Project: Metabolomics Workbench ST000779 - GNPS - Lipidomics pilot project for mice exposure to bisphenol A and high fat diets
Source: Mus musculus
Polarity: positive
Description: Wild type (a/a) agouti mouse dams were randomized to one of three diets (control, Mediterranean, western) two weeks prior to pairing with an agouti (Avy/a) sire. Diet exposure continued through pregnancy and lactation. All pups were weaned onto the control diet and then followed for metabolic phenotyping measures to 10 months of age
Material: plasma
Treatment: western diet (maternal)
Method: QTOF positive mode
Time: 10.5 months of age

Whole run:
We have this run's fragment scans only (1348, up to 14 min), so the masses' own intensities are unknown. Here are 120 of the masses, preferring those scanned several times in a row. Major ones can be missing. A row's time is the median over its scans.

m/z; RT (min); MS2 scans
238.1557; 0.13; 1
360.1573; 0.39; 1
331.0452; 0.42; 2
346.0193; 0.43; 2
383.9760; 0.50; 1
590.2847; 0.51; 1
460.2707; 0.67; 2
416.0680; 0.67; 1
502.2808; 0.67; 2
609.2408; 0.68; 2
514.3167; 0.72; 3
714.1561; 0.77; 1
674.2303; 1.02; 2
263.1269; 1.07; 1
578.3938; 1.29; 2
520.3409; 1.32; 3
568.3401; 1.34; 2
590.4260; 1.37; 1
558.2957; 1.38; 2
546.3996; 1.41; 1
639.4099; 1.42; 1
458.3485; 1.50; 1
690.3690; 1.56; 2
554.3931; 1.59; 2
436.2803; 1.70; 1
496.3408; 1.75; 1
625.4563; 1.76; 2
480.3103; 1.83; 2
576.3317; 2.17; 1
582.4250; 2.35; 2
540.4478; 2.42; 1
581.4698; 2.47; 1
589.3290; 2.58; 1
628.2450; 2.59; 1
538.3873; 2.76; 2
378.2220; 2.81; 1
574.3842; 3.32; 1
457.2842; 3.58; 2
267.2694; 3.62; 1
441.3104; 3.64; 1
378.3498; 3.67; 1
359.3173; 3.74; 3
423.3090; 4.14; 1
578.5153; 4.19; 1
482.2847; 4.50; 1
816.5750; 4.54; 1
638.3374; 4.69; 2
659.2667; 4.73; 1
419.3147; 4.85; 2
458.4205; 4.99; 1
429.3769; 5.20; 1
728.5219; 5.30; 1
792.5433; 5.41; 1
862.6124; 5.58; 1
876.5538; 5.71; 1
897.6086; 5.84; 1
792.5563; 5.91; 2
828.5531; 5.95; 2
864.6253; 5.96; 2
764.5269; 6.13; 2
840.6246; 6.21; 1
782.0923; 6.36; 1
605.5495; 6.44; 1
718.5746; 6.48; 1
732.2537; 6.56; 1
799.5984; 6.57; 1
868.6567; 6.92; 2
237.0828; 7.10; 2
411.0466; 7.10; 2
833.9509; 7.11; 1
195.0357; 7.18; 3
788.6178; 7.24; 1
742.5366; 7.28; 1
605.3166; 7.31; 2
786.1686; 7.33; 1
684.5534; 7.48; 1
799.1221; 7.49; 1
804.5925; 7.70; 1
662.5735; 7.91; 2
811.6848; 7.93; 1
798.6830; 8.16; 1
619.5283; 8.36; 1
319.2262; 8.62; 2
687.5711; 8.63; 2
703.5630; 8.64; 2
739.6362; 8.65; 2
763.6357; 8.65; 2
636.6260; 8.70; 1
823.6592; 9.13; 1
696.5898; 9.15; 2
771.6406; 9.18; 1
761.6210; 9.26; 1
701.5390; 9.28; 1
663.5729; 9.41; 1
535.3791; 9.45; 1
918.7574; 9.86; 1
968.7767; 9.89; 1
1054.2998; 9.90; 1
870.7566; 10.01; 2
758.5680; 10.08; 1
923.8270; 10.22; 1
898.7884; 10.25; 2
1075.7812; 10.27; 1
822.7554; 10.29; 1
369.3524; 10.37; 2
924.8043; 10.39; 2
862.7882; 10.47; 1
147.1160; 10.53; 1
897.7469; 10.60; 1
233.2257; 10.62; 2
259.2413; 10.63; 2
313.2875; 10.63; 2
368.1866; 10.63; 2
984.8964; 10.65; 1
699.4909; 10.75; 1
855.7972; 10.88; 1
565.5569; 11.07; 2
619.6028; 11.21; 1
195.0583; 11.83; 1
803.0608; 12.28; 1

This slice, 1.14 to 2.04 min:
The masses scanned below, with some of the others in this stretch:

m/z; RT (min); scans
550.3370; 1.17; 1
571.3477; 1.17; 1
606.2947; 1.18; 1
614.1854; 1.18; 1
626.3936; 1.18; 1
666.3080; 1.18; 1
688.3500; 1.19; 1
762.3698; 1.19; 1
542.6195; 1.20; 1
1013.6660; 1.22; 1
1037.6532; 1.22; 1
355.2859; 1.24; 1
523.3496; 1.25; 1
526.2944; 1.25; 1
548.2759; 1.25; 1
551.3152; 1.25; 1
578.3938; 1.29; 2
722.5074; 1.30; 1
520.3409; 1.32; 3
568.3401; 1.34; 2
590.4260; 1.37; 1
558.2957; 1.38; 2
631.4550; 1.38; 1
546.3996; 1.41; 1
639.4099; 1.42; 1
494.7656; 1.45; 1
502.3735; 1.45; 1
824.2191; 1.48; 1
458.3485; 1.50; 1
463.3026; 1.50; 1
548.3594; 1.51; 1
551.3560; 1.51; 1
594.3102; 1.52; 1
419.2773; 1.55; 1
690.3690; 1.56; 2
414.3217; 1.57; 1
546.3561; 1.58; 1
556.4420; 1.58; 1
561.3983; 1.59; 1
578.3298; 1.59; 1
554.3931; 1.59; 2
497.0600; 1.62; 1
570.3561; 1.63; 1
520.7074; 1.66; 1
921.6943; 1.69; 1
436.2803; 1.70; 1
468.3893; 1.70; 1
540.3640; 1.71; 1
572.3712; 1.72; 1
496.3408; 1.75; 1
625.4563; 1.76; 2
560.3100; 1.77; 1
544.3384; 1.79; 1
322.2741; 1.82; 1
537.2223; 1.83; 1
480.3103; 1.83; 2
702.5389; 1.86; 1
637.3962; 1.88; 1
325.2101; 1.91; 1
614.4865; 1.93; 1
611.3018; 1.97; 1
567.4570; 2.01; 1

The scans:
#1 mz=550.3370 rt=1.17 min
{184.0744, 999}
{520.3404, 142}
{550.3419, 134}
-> Candidate ion formulas, none certain: C30H48NO8+ 0.18; C28H49NNaO8+ 0.12.

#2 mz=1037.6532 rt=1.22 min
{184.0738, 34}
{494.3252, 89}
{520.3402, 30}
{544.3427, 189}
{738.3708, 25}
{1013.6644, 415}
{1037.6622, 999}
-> Tentatively the lipid LPC 17:1 (C25H50NO7P, [2M+Na]+). Another ion of the same compound would help confirm this. (p = 0.56)

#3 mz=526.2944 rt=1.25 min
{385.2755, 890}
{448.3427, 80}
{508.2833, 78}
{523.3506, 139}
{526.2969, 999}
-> Lipid: LPE 22:6 (C27H44NO7P, [M+H]+).
Annotated peaks: 526.2969: precursor; 508.2833: C27H43NO6P+; 385.2755: C25H37O3+

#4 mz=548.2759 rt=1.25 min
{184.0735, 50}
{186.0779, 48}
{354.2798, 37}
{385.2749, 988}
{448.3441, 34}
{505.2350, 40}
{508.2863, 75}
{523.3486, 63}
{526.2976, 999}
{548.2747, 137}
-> Appears at about the same time as scan 3, and together they fit one molecule, C27H44NO7P, as [M+H]+ there and [M+Na]+ here. That would make the ion C27H44NNaO7P+.

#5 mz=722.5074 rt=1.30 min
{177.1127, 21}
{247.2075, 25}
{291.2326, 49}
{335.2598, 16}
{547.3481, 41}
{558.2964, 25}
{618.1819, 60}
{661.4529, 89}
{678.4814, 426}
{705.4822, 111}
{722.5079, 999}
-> Ion formula C37H72NO12+; adduct and structure open. (p = 0.92). Class: Phenol ethers.
Annotated peaks: 722.5079: precursor; 705.4822: C37H69O12+; 678.4814: C35H68NO11+; 661.4529: C35H65O11+; 547.3481: C28H51O10+; 291.2326: C19H31O2+; 247.2075: C17H27O+; 177.1127: C8H17O4+

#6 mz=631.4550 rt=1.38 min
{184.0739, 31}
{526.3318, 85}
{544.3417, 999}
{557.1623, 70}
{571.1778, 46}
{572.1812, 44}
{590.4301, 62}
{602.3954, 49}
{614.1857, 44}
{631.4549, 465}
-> Best ion formula, uncertain: C33H63N2O9+. Another ion of the same compound would help confirm this.

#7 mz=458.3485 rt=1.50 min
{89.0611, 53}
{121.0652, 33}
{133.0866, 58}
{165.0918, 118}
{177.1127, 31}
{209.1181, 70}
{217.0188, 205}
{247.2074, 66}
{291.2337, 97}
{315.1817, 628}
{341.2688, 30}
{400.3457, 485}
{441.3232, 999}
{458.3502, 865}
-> Ion formula C25H48NO6+; adduct and structure open. (p = 0.99).
Annotated peaks: 458.3502: precursor; 441.3232: C25H45O6+; 400.3457: C23H46NO4+; 315.1817: C16H27O6+; 247.2074: C17H27O+; 209.1181: C12H17O3+; 165.0918: C10H13O2+

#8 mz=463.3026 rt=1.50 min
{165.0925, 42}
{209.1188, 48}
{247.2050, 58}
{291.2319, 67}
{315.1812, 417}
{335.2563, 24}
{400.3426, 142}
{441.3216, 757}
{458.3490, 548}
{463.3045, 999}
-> Ion formula C25H44NaO6+; adduct and structure open. Another ion of the same compound would help confirm this. Some main peaks are unassigned, so the spectrum may be mixed.

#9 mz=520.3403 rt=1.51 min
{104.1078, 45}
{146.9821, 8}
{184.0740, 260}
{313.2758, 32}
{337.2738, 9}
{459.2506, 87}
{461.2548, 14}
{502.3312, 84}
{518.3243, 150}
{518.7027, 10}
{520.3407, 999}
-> Ion formula C26H51NO7P+; adduct and structure open. (p = 1.00).
Annotated peaks: 520.3407: precursor; 502.3312: C26H49NO6P+; 313.2758: C19H37O3+; 184.0740: C5H15NO4P+; 104.1078: C5H14NO+

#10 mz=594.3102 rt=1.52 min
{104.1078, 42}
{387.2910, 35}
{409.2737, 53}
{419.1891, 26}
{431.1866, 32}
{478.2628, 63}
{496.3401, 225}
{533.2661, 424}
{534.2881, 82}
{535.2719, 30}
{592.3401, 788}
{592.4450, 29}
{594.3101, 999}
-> Neutral losses: C2H4O2 to 534.2881. Fragments with one fitting formula: 104.1078 C5H14NO+.

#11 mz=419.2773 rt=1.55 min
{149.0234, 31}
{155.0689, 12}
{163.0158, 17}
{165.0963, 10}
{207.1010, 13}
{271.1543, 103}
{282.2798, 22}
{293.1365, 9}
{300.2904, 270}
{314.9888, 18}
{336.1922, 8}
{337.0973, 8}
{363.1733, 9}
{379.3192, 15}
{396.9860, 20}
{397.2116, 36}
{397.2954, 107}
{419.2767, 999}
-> Ion formula C23H40NaO5+; adduct and structure open. Another ion of the same compound would help confirm this.

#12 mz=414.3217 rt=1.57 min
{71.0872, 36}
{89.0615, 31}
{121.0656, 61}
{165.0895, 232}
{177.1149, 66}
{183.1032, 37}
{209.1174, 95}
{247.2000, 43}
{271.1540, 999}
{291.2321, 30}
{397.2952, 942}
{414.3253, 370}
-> Ion C23H44NO5+, likely [M+NH4]+ of C23H40O5; structure open. (p = 0.93).
Annotated peaks: 414.3253: precursor; 397.2952: C23H41O5+; 271.1540: C14H23O5+; 209.1174: C12H17O3+; 121.0656: C8H9O+

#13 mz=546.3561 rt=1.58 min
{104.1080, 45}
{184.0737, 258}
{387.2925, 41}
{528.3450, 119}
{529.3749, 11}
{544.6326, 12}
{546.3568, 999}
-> Fragments are those of a lysophosphatidylcholine. Mass fits LPC 20:3, C28H52NO7P, as [M+H]+.
Annotated peaks: 546.3568: precursor; 528.3450: C28H51NO6P+; 387.2925: C25H39O3+; 184.0737: C5H15NO4P+; 104.1080: C5H14NO+

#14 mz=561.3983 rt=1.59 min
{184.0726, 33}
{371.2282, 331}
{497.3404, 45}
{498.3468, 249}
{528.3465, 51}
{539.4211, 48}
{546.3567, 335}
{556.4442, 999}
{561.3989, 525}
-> Ion formula C28H58NaO9+; adduct and structure open. Another ion of the same compound would help confirm this. Some main peaks are unassigned, so the spectrum may be mixed.

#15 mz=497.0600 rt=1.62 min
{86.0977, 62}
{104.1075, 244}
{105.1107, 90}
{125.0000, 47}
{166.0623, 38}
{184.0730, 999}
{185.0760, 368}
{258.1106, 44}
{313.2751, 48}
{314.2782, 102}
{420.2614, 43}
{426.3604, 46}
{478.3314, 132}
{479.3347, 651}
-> Fragments with one fitting formula: 104.1075 C5H14NO+, 86.0977 C5H12N+.

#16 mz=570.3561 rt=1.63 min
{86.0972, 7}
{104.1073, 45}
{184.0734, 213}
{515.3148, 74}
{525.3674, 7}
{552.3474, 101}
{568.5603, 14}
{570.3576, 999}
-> [M+H]+ of LPC 22:5, C30H52NO7P (rule-based lipid annotation).
Annotated peaks: 570.3576: precursor; 552.3474: C30H51NO6P+; 515.3148: C27H48O7P+; 184.0734: C5H15NO4P+; 104.1073: C5H14NO+

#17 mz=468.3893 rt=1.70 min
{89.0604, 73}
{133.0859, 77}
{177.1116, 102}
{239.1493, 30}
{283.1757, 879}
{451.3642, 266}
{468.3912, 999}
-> Ion C24H54NO7+, likely [M+NH4]+ of C24H50O7; structure open. (p = 0.98). Class: Organooxygen compounds.
Annotated peaks: 468.3912: precursor; 451.3642: C24H51O7+; 283.1757: C12H27O7+
Chance of each structure for C24H50O7 [M+NH4]+: Hexaethylene glycol monododecyl ether, CCCCCCCCCCCCOCCOCCOCCOCCOCCOCCO, p=0.45; CCCCCCCCCCC(C)OCCOCCOCCOCCOCCOCCO (in silico), p=0.04; CCCCCCCC(CCCC)OCCOCCOCCOCCOCCOCCO, p=0.03; other, p=0.48

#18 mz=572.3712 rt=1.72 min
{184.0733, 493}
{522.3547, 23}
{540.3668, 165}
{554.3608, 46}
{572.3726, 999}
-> Ion formula C30H55NO7P+; adduct and structure open. (p = 0.99). Class: Glycerophospholipids.
Annotated peaks: 572.3726: precursor; 554.3608: C30H53NO6P+; 522.3547: C26H53NO7P+; 184.0733: C5H15NO4P+

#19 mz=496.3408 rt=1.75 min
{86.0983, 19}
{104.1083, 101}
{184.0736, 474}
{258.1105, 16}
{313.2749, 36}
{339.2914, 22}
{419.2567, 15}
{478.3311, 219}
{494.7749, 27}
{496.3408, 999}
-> [M+H]+ of LPC 16:0, C24H50NO7P (rule-based lipid annotation).
Annotated peaks: 496.3408: precursor; 478.3311: C24H49NO6P+; 339.2914: C21H39O3+; 313.2749: C19H37O3+; 184.0736: C5H15NO4P+; 104.1083: C5H14NO+

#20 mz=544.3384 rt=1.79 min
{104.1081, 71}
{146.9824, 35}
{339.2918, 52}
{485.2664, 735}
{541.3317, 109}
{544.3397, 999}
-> Ion C26H52NNaO7P+, likely [M+Na]+ of C26H52NO7P; structure open. (p = 0.91). Class: Glycerophospholipids.
Annotated peaks: 544.3397: precursor; 485.2664: C23H43NaO7P+; 339.2918: C21H39O3+; 146.9824: C2H5NaO4P+; 104.1081: C5H14NO+

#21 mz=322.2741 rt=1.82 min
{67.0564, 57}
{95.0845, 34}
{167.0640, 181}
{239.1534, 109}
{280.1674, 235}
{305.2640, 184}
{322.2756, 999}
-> Best ion formula, uncertain: C20H36NO2+.

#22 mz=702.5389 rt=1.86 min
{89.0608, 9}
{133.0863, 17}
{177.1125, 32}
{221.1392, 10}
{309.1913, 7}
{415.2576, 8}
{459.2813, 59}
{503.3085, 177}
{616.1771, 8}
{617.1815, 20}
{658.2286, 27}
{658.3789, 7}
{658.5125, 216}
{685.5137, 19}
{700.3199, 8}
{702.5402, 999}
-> No confident match or formula.

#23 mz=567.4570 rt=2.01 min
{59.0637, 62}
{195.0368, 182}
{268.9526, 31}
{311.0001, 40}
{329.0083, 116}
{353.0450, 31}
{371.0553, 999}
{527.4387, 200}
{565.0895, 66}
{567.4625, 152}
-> Best ion formula, uncertain: C29H63N2O8+. Another ion of the same compound would help confirm this. Some main peaks are unassigned, so the spectrum may be mixed.

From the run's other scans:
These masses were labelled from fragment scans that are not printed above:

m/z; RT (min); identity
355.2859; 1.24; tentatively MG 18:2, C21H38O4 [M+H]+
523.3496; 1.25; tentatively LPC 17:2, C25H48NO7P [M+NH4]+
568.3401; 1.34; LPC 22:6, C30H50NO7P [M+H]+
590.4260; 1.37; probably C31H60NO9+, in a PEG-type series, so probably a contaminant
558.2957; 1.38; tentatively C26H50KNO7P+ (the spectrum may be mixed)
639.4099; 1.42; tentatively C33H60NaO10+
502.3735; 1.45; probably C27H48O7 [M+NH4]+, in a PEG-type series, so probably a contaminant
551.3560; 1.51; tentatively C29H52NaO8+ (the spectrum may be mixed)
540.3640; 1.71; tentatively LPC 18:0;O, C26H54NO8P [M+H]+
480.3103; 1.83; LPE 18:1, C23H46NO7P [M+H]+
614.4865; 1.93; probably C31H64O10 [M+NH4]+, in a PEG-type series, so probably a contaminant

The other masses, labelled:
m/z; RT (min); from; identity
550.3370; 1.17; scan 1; unassigned
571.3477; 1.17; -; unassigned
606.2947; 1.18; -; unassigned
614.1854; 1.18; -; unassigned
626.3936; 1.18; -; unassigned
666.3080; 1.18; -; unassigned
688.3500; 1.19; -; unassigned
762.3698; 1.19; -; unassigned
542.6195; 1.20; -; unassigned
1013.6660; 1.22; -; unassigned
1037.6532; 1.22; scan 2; tentatively LPC 17:1, C25H50NO7P [2M+Na]+, often an added standard
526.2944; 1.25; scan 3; LPE 22:6, C27H44NO7P [M+H]+
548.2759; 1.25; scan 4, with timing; probably [M+Na]+ of the molecule that gives 526.2944 (LPE 22:6)
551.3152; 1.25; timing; probably [M+H-NH3]+ of the molecule that gives 568.3401 (LPC 22:6)
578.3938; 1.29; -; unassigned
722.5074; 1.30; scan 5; C37H72NO12+, in a PEG-type series, so probably a contaminant
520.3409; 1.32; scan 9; C26H51NO7P+
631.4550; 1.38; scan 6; tentatively C33H63N2O9+
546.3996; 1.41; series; probably an ethoxylated polymer, one of a series 44.026 Da apart in neutral mass
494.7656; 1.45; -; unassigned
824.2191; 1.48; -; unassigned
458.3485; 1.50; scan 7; C25H48NO6+, in a PEG-type series, so probably a contaminant
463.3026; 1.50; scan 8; probably C25H44NaO6+ (the spectrum may be mixed)
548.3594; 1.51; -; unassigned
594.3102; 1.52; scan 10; unassigned
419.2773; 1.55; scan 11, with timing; probably [M+Na]+ of the molecule that gives 414.3217 (C23H40O5), in a PEG-type series, so probably a contaminant
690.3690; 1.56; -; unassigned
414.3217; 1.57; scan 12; probably C23H40O5 [M+NH4]+, in a PEG-type series, so probably a contaminant
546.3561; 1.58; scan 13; LPC 20:3, C28H52NO7P [M+H]+
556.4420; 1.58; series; probably an ethoxylated polymer, one of a series 44.026 Da apart in neutral mass
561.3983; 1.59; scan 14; probably C28H58NaO9+ (the spectrum may be mixed)
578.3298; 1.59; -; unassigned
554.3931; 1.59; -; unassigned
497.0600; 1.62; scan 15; unassigned
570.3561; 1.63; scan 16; LPC 22:5, C30H52NO7P [M+H]+
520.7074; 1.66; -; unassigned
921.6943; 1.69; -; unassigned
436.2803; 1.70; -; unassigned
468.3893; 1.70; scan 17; probably C24H50O7 [M+NH4]+, in a PEG-type series, so probably a contaminant
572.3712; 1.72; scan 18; C30H55NO7P+
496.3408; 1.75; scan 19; LPC 16:0, C24H50NO7P [M+H]+
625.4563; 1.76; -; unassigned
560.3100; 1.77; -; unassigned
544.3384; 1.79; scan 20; probably C26H52NO7P [M+Na]+
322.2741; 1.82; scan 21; tentatively C20H36NO2+
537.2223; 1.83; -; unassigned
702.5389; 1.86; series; probably an ethoxylated polymer, one of a series 44.026 Da apart in neutral mass
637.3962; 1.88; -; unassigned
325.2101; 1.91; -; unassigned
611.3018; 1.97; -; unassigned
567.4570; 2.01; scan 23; tentatively C29H63N2O8+ (the spectrum may be mixed)

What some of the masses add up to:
- At 1.25 min, 2 masses probably come from one molecule, LPE 22:6 (C27H44NO7P): 526.2944 [M+H]+ and 548.2759 [M+Na]+.
- At 1.34 min, 2 masses probably come from one molecule, LPC 22:6 (C30H50NO7P): 568.3401 [M+H]+ and 551.3152 [M+H-NH3]+.
- At 1.57 min, 2 masses probably come from one molecule, C23H40O5, in a PEG-type series, so probably a contaminant: 414.3217 [M+NH4]+ and 419.2773 [M+Na]+.